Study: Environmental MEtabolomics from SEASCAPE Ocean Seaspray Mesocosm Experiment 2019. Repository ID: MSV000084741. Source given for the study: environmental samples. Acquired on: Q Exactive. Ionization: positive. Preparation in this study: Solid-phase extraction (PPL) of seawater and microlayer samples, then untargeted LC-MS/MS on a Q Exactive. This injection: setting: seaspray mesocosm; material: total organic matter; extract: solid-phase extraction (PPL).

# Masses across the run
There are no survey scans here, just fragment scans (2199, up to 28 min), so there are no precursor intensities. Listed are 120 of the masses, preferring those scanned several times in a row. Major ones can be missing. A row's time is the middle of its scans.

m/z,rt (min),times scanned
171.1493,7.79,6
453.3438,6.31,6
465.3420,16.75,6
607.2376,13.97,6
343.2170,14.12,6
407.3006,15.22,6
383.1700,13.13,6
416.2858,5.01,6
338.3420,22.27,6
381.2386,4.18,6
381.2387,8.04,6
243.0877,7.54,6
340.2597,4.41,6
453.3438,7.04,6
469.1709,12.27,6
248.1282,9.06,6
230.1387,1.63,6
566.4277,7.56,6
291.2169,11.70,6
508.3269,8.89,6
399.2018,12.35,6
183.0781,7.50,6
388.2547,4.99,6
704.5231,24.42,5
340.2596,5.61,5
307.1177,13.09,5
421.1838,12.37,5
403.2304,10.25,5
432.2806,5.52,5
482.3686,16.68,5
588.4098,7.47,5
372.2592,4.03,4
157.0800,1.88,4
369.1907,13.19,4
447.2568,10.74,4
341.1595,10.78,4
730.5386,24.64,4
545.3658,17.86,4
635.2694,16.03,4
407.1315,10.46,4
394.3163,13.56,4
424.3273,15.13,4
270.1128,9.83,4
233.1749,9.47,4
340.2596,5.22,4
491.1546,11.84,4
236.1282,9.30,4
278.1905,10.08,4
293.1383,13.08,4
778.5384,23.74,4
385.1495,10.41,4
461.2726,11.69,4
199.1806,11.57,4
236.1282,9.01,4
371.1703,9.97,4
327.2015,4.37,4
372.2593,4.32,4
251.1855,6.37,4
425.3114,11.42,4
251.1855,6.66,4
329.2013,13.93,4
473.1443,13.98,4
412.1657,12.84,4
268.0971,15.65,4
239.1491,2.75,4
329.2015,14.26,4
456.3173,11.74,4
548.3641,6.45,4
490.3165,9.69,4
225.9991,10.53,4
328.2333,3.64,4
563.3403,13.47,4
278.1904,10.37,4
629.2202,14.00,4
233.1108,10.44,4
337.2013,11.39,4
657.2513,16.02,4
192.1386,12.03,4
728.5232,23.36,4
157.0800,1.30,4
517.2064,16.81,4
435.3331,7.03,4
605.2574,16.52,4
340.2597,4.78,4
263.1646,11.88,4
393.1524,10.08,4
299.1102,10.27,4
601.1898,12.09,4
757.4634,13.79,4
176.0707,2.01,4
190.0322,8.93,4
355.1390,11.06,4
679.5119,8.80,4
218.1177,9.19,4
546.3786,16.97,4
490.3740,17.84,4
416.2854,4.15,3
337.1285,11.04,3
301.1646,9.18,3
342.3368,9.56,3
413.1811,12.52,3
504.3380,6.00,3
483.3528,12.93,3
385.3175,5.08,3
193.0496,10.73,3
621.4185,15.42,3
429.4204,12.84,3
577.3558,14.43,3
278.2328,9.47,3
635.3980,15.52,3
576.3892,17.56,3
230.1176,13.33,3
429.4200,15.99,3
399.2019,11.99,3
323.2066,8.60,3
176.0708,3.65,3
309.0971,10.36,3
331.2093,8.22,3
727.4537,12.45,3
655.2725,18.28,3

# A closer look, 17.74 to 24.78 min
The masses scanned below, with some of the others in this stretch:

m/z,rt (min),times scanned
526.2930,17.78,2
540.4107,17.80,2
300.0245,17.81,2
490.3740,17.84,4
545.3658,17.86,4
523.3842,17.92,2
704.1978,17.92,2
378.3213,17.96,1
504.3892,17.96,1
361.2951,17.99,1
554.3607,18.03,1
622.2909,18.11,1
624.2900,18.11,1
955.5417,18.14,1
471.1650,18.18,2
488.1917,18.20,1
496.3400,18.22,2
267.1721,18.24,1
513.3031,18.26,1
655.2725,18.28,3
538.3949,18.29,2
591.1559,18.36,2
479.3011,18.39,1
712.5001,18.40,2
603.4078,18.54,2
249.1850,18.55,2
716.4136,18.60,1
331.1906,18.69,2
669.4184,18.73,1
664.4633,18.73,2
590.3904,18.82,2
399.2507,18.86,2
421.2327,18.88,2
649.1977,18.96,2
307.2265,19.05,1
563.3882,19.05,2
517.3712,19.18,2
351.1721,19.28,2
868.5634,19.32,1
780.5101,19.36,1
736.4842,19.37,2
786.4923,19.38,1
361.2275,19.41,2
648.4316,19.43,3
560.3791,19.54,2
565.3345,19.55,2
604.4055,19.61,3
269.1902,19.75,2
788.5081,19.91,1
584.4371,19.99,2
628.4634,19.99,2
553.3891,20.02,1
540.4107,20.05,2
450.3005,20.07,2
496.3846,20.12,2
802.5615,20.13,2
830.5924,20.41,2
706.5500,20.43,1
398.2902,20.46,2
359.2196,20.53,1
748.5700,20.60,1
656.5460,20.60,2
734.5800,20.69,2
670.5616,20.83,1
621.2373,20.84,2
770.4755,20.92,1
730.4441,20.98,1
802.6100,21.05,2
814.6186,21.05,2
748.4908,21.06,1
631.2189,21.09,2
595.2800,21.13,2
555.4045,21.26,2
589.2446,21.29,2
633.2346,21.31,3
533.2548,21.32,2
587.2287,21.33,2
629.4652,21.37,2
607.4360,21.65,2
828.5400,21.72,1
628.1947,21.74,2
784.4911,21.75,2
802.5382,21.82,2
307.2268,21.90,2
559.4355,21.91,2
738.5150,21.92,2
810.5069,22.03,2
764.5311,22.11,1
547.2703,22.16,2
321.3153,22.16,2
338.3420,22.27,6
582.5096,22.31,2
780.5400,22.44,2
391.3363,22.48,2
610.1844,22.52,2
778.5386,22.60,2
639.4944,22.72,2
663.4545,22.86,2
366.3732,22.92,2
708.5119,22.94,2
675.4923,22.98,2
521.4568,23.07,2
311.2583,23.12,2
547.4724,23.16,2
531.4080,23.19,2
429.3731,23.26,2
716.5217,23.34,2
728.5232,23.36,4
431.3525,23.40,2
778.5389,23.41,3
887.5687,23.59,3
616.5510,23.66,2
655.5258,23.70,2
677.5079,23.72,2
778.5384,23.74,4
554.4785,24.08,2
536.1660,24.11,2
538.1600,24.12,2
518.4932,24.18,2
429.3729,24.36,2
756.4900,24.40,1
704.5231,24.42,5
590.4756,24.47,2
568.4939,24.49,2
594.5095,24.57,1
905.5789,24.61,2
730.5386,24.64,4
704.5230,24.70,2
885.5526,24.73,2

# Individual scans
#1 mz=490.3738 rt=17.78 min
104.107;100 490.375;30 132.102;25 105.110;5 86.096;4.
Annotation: [M+H]+ of C26H51NO7; probably LDGCC 16:0, CCCCCCCCCCCCCCCC(=O)OCC(O)COC(OCC[N+](C)(C)C)C(=O)[O-] or a near isomer. Estimated probability 0.84.
Peaks:
  m/z 104.107 C5H14NO+
  m/z 132.102 C6H14NO2+
  m/z 490.375 C26H52NO7+ precursor

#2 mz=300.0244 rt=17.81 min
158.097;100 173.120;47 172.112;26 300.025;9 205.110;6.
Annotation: Formula: undetermined. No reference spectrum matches.

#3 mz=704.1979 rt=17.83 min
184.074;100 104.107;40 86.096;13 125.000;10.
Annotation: Low-mass fragments fit 104.107 C5H14NO+, 86.096 C5H12N+. Commonly read as 104.107 (choline), though other structures fit. Formula: undetermined. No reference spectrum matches.

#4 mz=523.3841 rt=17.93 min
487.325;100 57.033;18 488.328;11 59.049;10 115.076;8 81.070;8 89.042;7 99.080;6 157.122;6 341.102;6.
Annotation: C27H55O9+; most likely C27H54O9 as [M+H]+. No structure assigned.

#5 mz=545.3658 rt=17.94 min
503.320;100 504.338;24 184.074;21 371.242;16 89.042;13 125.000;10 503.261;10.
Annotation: Elutes with scan 4, and together they fit one molecule, C27H54O9, as [M+H]+ there and [M+Na]+ here. So this ion is probably C27H54NaO9+.
Peaks:
  m/z 503.320 C24H48NaO9+ (C3H6 lost)

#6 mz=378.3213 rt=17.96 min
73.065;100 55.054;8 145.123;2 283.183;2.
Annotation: Ion formula probably C20H44NO5+. Estimated probability 0.66.
Peaks:
  m/z 55.054 C4H7+
  m/z 73.065 C4H9O+
Possible structures for C20H40O5 [M+NH4]+ (probability):
  1,6,11,16,21-pentaoxacyclopentacosane, C1CCOCCCCOCCCCOCCCCOCCCCOC1 (0.48)
  none of these (0.52)

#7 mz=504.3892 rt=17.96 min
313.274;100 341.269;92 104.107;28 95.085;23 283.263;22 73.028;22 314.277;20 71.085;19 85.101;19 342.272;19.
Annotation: Formula candidates: C27H54NO7+, score 0.68. Assuming C27H54NO7+: fragments: 341.269 C20H37O4+, 313.274 C19H37O3+, 283.263 C18H35O2+, 95.085 C7H11+, 85.101 C6H13+, 73.028 C3H5O2+, 71.085 C5H11+. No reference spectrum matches.

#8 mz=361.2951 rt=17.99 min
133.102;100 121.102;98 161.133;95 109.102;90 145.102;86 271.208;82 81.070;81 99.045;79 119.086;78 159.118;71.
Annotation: Ion formula probably C20H41O5+. Estimated probability 0.83.
Peaks:
  m/z 81.070 C6H9+
  m/z 99.045 C5H7O2+
  m/z 109.102 C8H13+
  m/z 119.086 C9H11+
  m/z 121.102 C9H13+
  m/z 133.102 C10H13+
  m/z 145.102 C11H13+
  m/z 159.118 C12H15+
  m/z 161.133 C12H17+

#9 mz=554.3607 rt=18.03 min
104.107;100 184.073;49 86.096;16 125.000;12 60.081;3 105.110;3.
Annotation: Ion formula probably C30H53NO6P+. Estimated probability 0.79. Class: Glycerophospholipids.
Peaks:
  m/z 86.096 C5H12N+
  m/z 104.107 C5H14NO+
  m/z 125.000 C2H6O4P+
  m/z 184.073 C5H15NO4P+

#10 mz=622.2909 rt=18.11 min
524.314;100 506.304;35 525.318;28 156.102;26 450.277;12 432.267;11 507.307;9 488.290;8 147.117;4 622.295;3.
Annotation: Precursor loses H3PO4 to 524.314. Low-mass fragments fit 156.102 C8H14NO2+. Formula candidates: C33H46NNaO7P+, score 0.21. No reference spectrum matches.

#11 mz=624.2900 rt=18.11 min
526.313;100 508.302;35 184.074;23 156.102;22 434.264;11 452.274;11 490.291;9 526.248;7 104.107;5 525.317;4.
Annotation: Precursor loses H3PO4 to 526.313. Low-mass fragments fit 156.102 C8H14NO2+. Formula: undetermined. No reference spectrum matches.

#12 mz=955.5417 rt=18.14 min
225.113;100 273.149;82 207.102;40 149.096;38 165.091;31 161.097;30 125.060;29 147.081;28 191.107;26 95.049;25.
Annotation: Low-mass fragments fit 165.091 C10H13O2+, 149.096 C10H13O+, 125.060 C7H9O2+, 95.049 C6H7O+. Formula: undetermined. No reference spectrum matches.

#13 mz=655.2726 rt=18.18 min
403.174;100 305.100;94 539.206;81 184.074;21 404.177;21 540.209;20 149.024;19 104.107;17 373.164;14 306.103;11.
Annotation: C33H44NaO12+; most likely C33H44O12 as [M+Na]+. No structure assigned. Estimated probability 0.93.
Peaks:
  m/z 149.024 C8H5O3+
  m/z 305.100 C14H18NaO6+
  m/z 373.164 C21H25O6+
  m/z 403.174 C20H28NaO7+

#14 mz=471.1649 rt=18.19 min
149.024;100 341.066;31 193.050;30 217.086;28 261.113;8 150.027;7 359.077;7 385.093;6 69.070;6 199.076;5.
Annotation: Ion formula probably C25H27O9+. May be an in-source fragment. Estimated probability 0.85.
Peaks:
  m/z 69.070 C5H9+
  m/z 149.024 C8H5O3+
  m/z 193.050 C10H9O4+
  m/z 199.076 C13H11O2+
  m/z 217.086 C13H13O3+
  m/z 261.113 C15H17O4+
  m/z 341.066 C18H13O7+
  m/z 359.077 C18H15O8+
  m/z 385.093 C20H17O8+ (C5H10O lost)

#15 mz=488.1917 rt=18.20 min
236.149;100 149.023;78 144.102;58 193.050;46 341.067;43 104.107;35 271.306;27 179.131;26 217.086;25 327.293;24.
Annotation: The ion is C25H30NO9+. A better scan would help confirm this. Estimated probability 0.96.
Peaks:
  m/z 149.023 C8H5O3+
  m/z 179.131 C11H17NO+•
  m/z 193.050 C10H9O4+
  m/z 217.086 C13H13O3+
  m/z 236.149 C10H22NO5+

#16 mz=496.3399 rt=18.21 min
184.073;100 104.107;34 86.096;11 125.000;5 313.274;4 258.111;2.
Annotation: Level 3: LPC 16:0 | C24H50NO7P | [M+H]+.
Peaks:
  m/z 86.096 C5H12N+
  m/z 104.107 C5H14NO+
  m/z 125.000 C2H6O4P+
  m/z 184.073 C5H15NO4P+
  m/z 313.274 C19H37O3+

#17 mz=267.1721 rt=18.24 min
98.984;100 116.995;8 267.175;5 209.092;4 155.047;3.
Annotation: Tentatively Tributyl phosphate, CCCCOP(=O)(OCCCC)OCCCC (C12H27O4P, [M+H]+). Estimated probability 0.63. Class: Organic phosphoric acids and derivatives.
Peaks:
  m/z 98.984 H4O4P+
Possible structures for C12H27O4P [M+H]+ (probability):
  Tributyl phosphate, CCCCOP(=O)(OCCCC)OCCCC (0.63)
  Triisobutyl phosphate, CC(C)COP(=O)(OCC(C)C)OCC(C)C (0.04)
  none of these (0.33)

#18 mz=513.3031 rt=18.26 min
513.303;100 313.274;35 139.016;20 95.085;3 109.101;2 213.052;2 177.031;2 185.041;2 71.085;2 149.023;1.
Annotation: Formula candidates: C25H46NaO9+, score 0.51. Top candidate: [M+Na]+ of C25H46O9. Assuming C25H46NaO9+: assigned ions: 313.274 C19H37O3+, 185.041 C6H10NaO5+, 109.101 C8H13+, 95.085 C7H11+, 71.085 C5H11+. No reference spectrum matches.

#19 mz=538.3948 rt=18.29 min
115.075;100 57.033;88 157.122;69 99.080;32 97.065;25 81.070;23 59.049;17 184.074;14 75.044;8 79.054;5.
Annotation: C27H56NO9+; most likely C27H52O9 as [M+NH4]+. No structure assigned. Estimated probability 0.93. Class: Organooxygen compounds.
Peaks:
  m/z 57.033 C3H5O+
  m/z 59.049 C3H7O+
  m/z 75.044 C3H7O2+
  m/z 79.054 C6H7+
  m/z 81.070 C6H9+
  m/z 97.065 C6H9O+
  m/z 99.080 C6H11O+
  m/z 115.075 C6H11O2+
  m/z 157.122 C9H17O2+

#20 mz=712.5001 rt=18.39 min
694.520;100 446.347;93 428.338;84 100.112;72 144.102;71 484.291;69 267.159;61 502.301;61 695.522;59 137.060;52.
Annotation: Low-mass fragments fit 144.102 C7H14NO2+, 137.060 C8H9O2+, 100.112 C6H14N+. Formula: undetermined. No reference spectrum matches.

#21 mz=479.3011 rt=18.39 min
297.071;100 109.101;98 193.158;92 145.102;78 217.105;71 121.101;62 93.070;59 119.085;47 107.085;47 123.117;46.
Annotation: The ion is C27H43O7+. Estimated probability 0.97.
Peaks:
  m/z 93.070 C7H9+
  m/z 107.085 C8H11+
  m/z 109.101 C8H13+
  m/z 119.085 C9H11+
  m/z 121.101 C9H13+
  m/z 123.117 C9H15+
  m/z 145.102 C11H13+
  m/z 193.158 C13H21O+
Possible structures for C27H42O7 [M+H]+ (probability):
  CC=CCCC1CC=CC(O)C(C)(C)C(=O)C(C)C=C(C)C2(C)CC(O)CC(O)(CC(=O)O1)O2 (0.07)
  20,21-didehydroacutiphycin, CC=CCCC1CC=C(C)C(O)C(C)(C)C(=O)C(C)C=C(C)C2CC(O)CC(O)(CC(=O)O1)O2 (0.07)
  none of these (0.86)

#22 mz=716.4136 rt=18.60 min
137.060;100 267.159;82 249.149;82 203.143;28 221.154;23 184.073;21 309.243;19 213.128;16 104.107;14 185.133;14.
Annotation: Low-mass fragments fit 137.060 C8H9O2+, 104.107 C5H14NO+. Formula candidates: C36H63NO11P+, score 0.42. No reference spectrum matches.

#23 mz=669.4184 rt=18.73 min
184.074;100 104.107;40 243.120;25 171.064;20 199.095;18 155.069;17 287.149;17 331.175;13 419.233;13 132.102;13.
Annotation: Low-mass fragments fit 132.102 C6H14NO2+, 104.107 C5H14NO+. Commonly read as 104.107 (choline), though other structures fit. Formula: undetermined. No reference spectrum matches.

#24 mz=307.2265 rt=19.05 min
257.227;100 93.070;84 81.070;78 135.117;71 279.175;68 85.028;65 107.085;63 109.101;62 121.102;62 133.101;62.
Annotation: The ion is C19H31O3+. Estimated probability 1.00.
Peaks:
  m/z 81.070 C6H9+
  m/z 85.028 C4H5O2+
  m/z 93.070 C7H9+
  m/z 107.085 C8H11+
  m/z 109.101 C8H13+
  m/z 121.102 C9H13+
  m/z 133.101 C10H13+
  m/z 135.117 C10H15+
Possible structures for C19H30O3 [M+H]+ (probability):
  Oxandrolone, CC12COC(=O)CC1CCC1C2CCC2(C)C1CCC2(C)O (0.17)
  CC12CCC(=O)OC1CCC1C2CCC2(C)C1CCC2(C)O (0.07)
  CC12CCC3C(CCC4CC(OO)CCC43C)C1CCC2=O (0.06)
  none of these (0.70)

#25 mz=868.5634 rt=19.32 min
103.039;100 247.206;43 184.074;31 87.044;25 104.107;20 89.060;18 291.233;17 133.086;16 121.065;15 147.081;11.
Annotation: Low-mass fragments fit 133.086 C6H13O3+, 121.065 C8H9O+, 104.107 C5H14NO+, 103.039 C4H7O3+, 89.060 C4H9O2+, 87.044 C4H7O2+. Commonly read as 133.086 (polyethylene glycol unit), 104.107 (choline), 89.060 (polyethylene glycol unit), though other structures fit. Formula: undetermined. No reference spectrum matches.

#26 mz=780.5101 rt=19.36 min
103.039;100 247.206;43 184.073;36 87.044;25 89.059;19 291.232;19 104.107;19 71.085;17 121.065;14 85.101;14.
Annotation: Low-mass fragments fit 121.065 C8H9O+, 104.107 C5H14NO+, 103.039 C4H7O3+, 89.059 C4H9O2+, 87.044 C4H7O2+, 85.101 C6H13+, 71.085 C5H11+. Commonly read as 104.107 (choline), 89.059 (polyethylene glycol unit), though other structures fit. Formula: undetermined. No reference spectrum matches.

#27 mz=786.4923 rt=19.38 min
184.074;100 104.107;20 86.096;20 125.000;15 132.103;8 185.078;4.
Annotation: Low-mass fragments fit 104.107 C5H14NO+, 86.096 C5H12N+. Commonly read as 104.107 (choline), though other structures fit. Formula: undetermined. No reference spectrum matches.

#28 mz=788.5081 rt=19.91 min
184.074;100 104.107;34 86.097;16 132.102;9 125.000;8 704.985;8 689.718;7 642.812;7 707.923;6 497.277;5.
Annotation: Low-mass fragments fit 132.102 C6H14NO2+, 104.107 C5H14NO+, 86.097 C5H12N+. Commonly read as 104.107 (choline), though other structures fit. Formula: undetermined. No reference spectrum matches.

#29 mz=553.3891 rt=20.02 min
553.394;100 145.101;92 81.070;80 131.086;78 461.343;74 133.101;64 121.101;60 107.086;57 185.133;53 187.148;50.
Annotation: Ion formula probably C35H53O5+. Estimated probability 0.83.
Peaks:
  m/z 81.070 C6H9+
  m/z 107.086 C8H11+
  m/z 121.101 C9H13+
  m/z 131.086 C10H11+
  m/z 133.101 C10H13+
  m/z 145.101 C11H13+
  m/z 185.133 C14H17+
  m/z 187.148 C14H19+
  m/z 553.394 C35H53O5+ precursor

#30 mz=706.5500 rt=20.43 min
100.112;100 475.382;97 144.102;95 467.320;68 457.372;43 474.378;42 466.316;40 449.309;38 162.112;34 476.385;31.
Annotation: Low-mass fragments fit 162.112 C7H16NO3+, 144.102 C7H14NO2+, 100.112 C6H14N+. Formula candidates: C37H77N3O7P+, score 0.10. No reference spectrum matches.

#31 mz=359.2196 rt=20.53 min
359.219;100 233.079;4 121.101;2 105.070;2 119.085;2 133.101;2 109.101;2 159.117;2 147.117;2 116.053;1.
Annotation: C20H32NaO4+; most likely C20H32O4 as [M+Na]+. No structure assigned. Estimated probability 0.99.
Peaks:
  m/z 105.070 C8H9+
  m/z 109.101 C8H13+
  m/z 119.085 C9H11+
  m/z 121.101 C9H13+
  m/z 133.101 C10H13+
  m/z 147.117 C11H15+
  m/z 159.117 C12H15+
  m/z 233.079 C11H14NaO4+
  m/z 359.219 C20H32NaO4+ precursor

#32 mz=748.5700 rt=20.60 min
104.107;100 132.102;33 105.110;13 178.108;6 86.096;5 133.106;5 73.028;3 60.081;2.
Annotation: Ion formula probably C44H78NO8+.
Peaks:
  m/z 86.096 C5H12N+
  m/z 104.107 C5H14NO+
  m/z 132.102 C6H14NO2+
  m/z 178.108 C7H16NO4+

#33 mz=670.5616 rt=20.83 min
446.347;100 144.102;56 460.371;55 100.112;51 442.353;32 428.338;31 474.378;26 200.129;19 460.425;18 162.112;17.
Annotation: Level 3: DGTS 29:0 | C39H75NO7 | [M+H]+.
Peaks:
  m/z 100.112 C6H14N+
  m/z 144.102 C7H14NO2+
  m/z 162.112 C7H16NO3+
  m/z 200.129 C10H18NO3+
  m/z 428.338 C24H46NO5+
  m/z 442.353 C25H48NO5+
  m/z 446.347 C24H48NO6+
  m/z 474.378 C26H52NO6+

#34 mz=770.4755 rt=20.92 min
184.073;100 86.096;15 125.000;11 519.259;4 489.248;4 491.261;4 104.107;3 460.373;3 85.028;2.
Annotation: phosphatidylcholine; PC 36:10; C44H68NO8P; [M+H]+.
Peaks:
  m/z 86.096 C5H12N+
  m/z 125.000 C2H6O4P+
  m/z 184.073 C5H15NO4P+

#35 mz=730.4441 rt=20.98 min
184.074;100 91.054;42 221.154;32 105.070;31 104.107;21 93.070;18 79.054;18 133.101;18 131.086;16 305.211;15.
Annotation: The ion is best explained as C41H65NO8P+.
Peaks:
  m/z 79.054 C6H7+
  m/z 91.054 C7H7+
  m/z 93.070 C7H9+
  m/z 104.107 C5H14NO+
  m/z 105.070 C8H9+
  m/z 131.086 C10H11+
  m/z 133.101 C10H13+
  m/z 184.074 C5H15NO4P+
  m/z 221.154 C14H21O2+
  m/z 305.211 C19H29O3+

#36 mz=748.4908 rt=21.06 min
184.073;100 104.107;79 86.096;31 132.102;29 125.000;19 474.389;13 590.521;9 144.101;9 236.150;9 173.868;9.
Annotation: PC 34:7, C42H70NO8P, [M+H]+; phosphatidylcholine by its class-specific fragments.
Peaks:
  m/z 86.096 C5H12N+
  m/z 104.107 C5H14NO+
  m/z 125.000 C2H6O4P+
  m/z 132.102 C6H14NO2+
  m/z 144.101 C7H14NO2+
  m/z 184.073 C5H15NO4P+
  m/z 236.150 C10H22NO5+

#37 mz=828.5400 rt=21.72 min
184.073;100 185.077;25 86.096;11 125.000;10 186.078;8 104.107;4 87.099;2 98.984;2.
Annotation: Ion formula probably C44H79NO11P+. Estimated probability 0.87.
Peaks:
  m/z 86.096 C5H12N+
  m/z 125.000 C2H6O4P+
  m/z 184.073 C5H15NO4P+

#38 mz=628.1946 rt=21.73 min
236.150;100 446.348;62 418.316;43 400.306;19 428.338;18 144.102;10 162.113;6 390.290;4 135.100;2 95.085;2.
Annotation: Low-mass fragments fit 162.113 C7H16NO3+, 144.102 C7H14NO2+. Formula: undetermined. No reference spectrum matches.

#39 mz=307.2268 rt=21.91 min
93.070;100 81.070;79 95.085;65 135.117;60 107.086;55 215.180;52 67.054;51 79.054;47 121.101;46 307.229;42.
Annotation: A weak lead: MG 16:3, C19H32O4, [M+H-H2O]+. Estimated probability 0.58.
Peaks:
  m/z 67.054 C5H7+
  m/z 79.054 C6H7+
  m/z 81.070 C6H9+
  m/z 93.070 C7H9+
  m/z 95.085 C7H11+
  m/z 107.086 C8H11+
  m/z 121.101 C9H13+
  m/z 135.117 C10H15+
  m/z 215.180 C16H23+ (C3H8O3 lost)
  m/z 307.229 C19H31O3+ precursor

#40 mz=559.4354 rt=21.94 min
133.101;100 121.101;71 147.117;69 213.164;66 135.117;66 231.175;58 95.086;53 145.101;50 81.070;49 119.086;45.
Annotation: The ion is C35H59O5+. Estimated probability 0.95.
Peaks:
  m/z 81.070 C6H9+
  m/z 95.086 C7H11+
  m/z 119.086 C9H11+
  m/z 121.101 C9H13+
  m/z 133.101 C10H13+
  m/z 135.117 C10H15+
  m/z 145.101 C11H13+
  m/z 147.117 C11H15+
  m/z 213.164 C16H21+
  m/z 231.175 C16H23O+

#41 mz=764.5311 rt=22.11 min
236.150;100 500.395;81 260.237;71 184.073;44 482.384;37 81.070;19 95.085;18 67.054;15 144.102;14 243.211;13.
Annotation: Low-mass fragments fit 144.102 C7H14NO2+, 95.085 C7H11+, 81.070 C6H9+, 67.054 C5H7+. Formula: undetermined. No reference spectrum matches.

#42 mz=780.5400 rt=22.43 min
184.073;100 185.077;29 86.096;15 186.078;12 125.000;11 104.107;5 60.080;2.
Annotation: Low-mass fragments fit 104.107 C5H14NO+, 86.096 C5H12N+. Formula: undetermined. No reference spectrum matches.

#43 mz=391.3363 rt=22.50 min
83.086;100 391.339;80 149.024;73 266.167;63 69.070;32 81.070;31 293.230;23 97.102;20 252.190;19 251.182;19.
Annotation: Low-mass fragments fit 83.086 C6H11+, 81.070 C6H9+, 69.070 C5H9+. Formula: undetermined. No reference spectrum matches.

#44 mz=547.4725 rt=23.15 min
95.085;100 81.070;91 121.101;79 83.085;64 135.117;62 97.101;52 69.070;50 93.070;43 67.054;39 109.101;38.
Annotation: Ion formula probably C35H63O4+.
Peaks:
  m/z 67.054 C5H7+
  m/z 69.070 C5H9+
  m/z 81.070 C6H9+
  m/z 83.085 C6H11+
  m/z 93.070 C7H9+
  m/z 95.085 C7H11+
  m/z 97.101 C7H13+
  m/z 109.101 C8H13+
  m/z 121.101 C9H13+
  m/z 135.117 C10H15+

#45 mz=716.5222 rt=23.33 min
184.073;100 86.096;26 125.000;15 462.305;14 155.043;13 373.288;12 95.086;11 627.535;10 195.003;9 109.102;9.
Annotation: Ion formula probably C39H75NO8P+. Estimated probability 0.82. Class: Glycerophospholipids.
Peaks:
  m/z 86.096 C5H12N+
  m/z 95.086 C7H11+
  m/z 109.102 C8H13+
  m/z 125.000 C2H6O4P+
  m/z 184.073 C5H15NO4P+
  m/z 373.288 C28H37+

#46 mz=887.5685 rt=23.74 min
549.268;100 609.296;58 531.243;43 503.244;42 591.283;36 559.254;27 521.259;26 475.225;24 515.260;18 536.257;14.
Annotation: Ion formula probably C55H75N4O6+.

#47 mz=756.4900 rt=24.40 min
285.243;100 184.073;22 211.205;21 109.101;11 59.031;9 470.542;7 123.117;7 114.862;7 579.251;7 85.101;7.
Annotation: A weak lead: SQDG 28:0, C37H70O12S, [M+NH4]+. A better scan would help confirm this. Estimated probability 0.54.
Peaks:
  m/z 85.101 C6H13+
  m/z 109.101 C8H13+
  m/z 123.117 C9H15+
  m/z 211.205 C14H27O+
  m/z 285.243 C17H33O3+

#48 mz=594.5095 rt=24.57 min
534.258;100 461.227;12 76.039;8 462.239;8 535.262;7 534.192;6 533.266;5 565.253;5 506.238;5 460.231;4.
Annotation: Ion formula probably C36H68NO5+. Much of the strong signal is not assigned to this ion.

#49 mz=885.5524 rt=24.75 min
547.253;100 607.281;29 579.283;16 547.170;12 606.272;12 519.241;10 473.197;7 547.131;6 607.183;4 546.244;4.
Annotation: C55H73N4O6+; most likely C55H72N4O6 as [M+H]+. No structure assigned. Estimated probability 0.73. Class: Tetrapyrroles and derivatives. A better scan would help confirm this.
Peaks:
  m/z 519.241 C34H33NO4+•
  m/z 547.253 C30H35N4O6+
  m/z 606.272 C37H38N2O6+•
  m/z 607.281 C37H39N2O6+
Possible structures for C55H72N4O6 [M+H]+ (probability):
  Pheophytin-b, C=Cc1c(C)c2cc3nc(c4c5[nH]c(cc6nc(cc1[nH]2)C(C=O)=C6CC)c(C)c5C(=O)C4C(=O)OC)C(CCC(=O)OCC=C(C)CCCC(C)CCCC(C)CCCC(C)C)C3C (0.31)
  C=Cc1c(C=O)c2cc3nc(c4c5[nH]c(cc6nc(cc1[nH]2)C(C)=C6CC)c(C)c5C(=O)C4C(=O)OC)C(CCC(=O)OCC=C(C)CCCC(C)CCCC(C)CCCC(C)C)C3C (0.03)
  none of these (0.66)

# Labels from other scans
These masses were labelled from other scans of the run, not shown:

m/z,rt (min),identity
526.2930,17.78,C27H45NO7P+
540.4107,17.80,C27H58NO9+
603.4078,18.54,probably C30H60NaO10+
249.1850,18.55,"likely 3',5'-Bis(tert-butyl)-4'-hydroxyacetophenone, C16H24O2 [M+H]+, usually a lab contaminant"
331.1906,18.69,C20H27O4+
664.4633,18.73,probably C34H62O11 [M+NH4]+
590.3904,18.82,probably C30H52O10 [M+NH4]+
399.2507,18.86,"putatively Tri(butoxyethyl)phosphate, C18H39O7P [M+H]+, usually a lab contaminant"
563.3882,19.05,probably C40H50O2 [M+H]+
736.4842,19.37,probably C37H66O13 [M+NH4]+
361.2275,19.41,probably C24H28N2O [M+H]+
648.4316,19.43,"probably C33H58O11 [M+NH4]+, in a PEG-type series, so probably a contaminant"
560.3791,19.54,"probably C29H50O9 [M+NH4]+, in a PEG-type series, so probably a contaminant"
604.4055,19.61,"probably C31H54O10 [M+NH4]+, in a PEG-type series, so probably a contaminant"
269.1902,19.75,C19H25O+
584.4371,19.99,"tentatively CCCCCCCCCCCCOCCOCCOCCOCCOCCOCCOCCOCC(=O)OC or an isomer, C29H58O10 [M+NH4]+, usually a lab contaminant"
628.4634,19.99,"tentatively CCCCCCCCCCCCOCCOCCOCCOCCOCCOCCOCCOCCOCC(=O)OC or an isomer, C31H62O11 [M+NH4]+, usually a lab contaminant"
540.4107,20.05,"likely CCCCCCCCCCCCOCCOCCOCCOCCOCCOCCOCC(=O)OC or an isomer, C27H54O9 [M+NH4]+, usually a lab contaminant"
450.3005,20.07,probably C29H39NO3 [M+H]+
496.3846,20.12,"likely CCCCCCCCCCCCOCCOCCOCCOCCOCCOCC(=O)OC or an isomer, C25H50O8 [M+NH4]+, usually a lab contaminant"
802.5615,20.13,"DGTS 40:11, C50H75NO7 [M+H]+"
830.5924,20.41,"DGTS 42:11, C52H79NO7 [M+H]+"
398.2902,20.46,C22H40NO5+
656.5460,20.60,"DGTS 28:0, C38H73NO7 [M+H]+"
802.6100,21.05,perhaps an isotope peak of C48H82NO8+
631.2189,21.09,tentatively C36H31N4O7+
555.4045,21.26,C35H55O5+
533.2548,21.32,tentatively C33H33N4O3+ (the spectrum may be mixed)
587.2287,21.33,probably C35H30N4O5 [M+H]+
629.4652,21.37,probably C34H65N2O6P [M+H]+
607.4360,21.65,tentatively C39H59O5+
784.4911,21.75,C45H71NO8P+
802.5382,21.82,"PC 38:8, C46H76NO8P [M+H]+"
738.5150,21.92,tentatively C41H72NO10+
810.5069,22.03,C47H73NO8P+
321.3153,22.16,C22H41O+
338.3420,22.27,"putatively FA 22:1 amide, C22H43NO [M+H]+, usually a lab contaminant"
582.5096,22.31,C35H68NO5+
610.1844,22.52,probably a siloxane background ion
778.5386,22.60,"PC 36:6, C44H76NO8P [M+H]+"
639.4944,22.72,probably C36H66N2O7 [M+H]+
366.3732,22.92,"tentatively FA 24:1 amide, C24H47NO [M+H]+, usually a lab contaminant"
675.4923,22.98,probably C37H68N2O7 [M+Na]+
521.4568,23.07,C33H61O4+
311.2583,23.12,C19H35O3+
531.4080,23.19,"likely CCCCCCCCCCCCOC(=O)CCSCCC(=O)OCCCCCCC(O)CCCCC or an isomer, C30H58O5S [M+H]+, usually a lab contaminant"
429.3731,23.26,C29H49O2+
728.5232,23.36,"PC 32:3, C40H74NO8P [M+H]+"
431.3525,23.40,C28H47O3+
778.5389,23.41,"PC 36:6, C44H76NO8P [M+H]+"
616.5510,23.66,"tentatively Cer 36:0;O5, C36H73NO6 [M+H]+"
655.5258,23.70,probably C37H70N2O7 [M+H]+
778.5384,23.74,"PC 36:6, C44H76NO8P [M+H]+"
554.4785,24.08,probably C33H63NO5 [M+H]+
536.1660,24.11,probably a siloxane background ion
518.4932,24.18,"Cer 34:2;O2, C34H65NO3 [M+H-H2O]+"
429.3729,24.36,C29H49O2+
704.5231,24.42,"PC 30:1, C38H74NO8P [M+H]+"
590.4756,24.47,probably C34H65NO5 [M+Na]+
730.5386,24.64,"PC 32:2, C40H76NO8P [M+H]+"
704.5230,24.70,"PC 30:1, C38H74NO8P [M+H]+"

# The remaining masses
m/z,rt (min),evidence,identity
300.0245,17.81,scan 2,unassigned
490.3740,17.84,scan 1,"likely LDGCC 16:0 or an isomer, C26H51NO7 [M+H]+"
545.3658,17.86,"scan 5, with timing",probably [M+Na]+ of the molecule that gives 523.3842 (C27H54O9)
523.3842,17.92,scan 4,probably C27H54O9 [M+H]+
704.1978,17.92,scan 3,unassigned
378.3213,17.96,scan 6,tentatively C20H44NO5+
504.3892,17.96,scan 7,unassigned
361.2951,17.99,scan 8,tentatively C20H41O5+
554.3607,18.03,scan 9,tentatively C30H53NO6P+
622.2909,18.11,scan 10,unassigned
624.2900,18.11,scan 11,unassigned
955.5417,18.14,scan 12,unassigned
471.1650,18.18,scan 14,tentatively C25H27O9+
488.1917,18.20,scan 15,probably C25H30NO9+
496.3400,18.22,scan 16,"LPC 16:0, C24H50NO7P [M+H]+"
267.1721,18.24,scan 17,"tentatively Tributyl phosphate, C12H27O4P [M+H]+, usually a lab contaminant"
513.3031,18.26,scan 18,unassigned
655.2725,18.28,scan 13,probably C33H44O12 [M+Na]+
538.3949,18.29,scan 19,probably C27H52O9 [M+NH4]+
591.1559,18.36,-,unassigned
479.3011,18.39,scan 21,C27H43O7+
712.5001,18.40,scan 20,unassigned
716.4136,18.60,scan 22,unassigned
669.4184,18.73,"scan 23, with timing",probably [M+Na]+ of the molecule that gives 664.4633 (C34H62O11)
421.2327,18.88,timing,"probably [M+Na]+ of the molecule that gives 399.2507 (putatively Tri(butoxyethyl)phosphate), usually a lab contaminant"
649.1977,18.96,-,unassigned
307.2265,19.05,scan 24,C19H31O3+
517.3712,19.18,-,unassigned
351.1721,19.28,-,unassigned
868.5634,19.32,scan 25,unassigned
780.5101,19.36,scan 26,unassigned
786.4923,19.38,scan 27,unassigned
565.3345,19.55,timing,"probably [M+Na]+ of the molecule that gives 560.3791 (C29H50O9), in a PEG-type series, so probably a contaminant"
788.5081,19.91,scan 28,unassigned
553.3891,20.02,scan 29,tentatively C35H53O5+
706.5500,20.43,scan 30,unassigned
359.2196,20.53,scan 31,probably C20H32O4 [M+Na]+
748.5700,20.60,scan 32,tentatively C44H78NO8+
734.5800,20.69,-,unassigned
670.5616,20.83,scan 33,"DGTS 29:0, C39H75NO7 [M+H]+"
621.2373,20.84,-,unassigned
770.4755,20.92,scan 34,"PC 36:10, C44H68NO8P [M+H]+"
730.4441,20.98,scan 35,C41H65NO8P+
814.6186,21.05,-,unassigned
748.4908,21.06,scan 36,"PC 34:7, C42H70NO8P [M+H]+"
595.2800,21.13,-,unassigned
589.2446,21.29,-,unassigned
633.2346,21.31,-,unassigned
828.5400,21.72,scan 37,tentatively C44H79NO11P+
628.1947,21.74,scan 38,unassigned
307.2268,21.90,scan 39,"tentatively MG 16:3, C19H32O4 [M+H-H2O]+"
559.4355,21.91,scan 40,C35H59O5+
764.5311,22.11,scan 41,unassigned
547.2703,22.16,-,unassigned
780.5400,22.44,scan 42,unassigned
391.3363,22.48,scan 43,unassigned
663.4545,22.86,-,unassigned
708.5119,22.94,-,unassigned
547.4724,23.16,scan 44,tentatively C35H63O4+
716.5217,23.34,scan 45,tentatively C39H75NO8P+
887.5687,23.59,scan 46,tentatively C55H75N4O6+
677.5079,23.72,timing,probably [M+Na]+ of the molecule that gives 655.5258 (C37H70N2O7)
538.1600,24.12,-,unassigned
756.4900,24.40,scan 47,"tentatively SQDG 28:0, C37H70O12S [M+NH4]+"
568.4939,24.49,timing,probably [M+H]+ of the molecule that gives 590.4756 (C34H65NO5)
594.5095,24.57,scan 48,tentatively C36H68NO5+ (the spectrum may be mixed)
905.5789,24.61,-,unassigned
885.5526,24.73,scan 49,probably C55H72N4O6 [M+H]+

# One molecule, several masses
- At 17.92 min, 2 masses probably come from one molecule, C27H54O9: 523.3842 [M+H]+ and 545.3658 [M+Na]+.
- At 18.73 min, 2 masses probably come from one molecule, C34H62O11: 664.4633 [M+NH4]+ and 669.4184 [M+Na]+.
- At 18.86 min, 2 masses probably come from one molecule, putatively Tri(butoxyethyl)phosphate (C18H39O7P), usually a lab contaminant: 399.2507 [M+H]+ and 421.2327 [M+Na]+.
- At 19.54 min, 2 masses probably come from one molecule, C29H50O9, in a PEG-type series, so probably a contaminant: 560.3791 [M+NH4]+ and 565.3345 [M+Na]+.
- At 23.70 min, 2 masses probably come from one molecule, C37H70N2O7: 655.5258 [M+H]+ and 677.5079 [M+Na]+.
- At 24.47 min, 2 masses probably come from one molecule, C34H65NO5: 590.4756 [M+Na]+ and 568.4939 [M+H]+.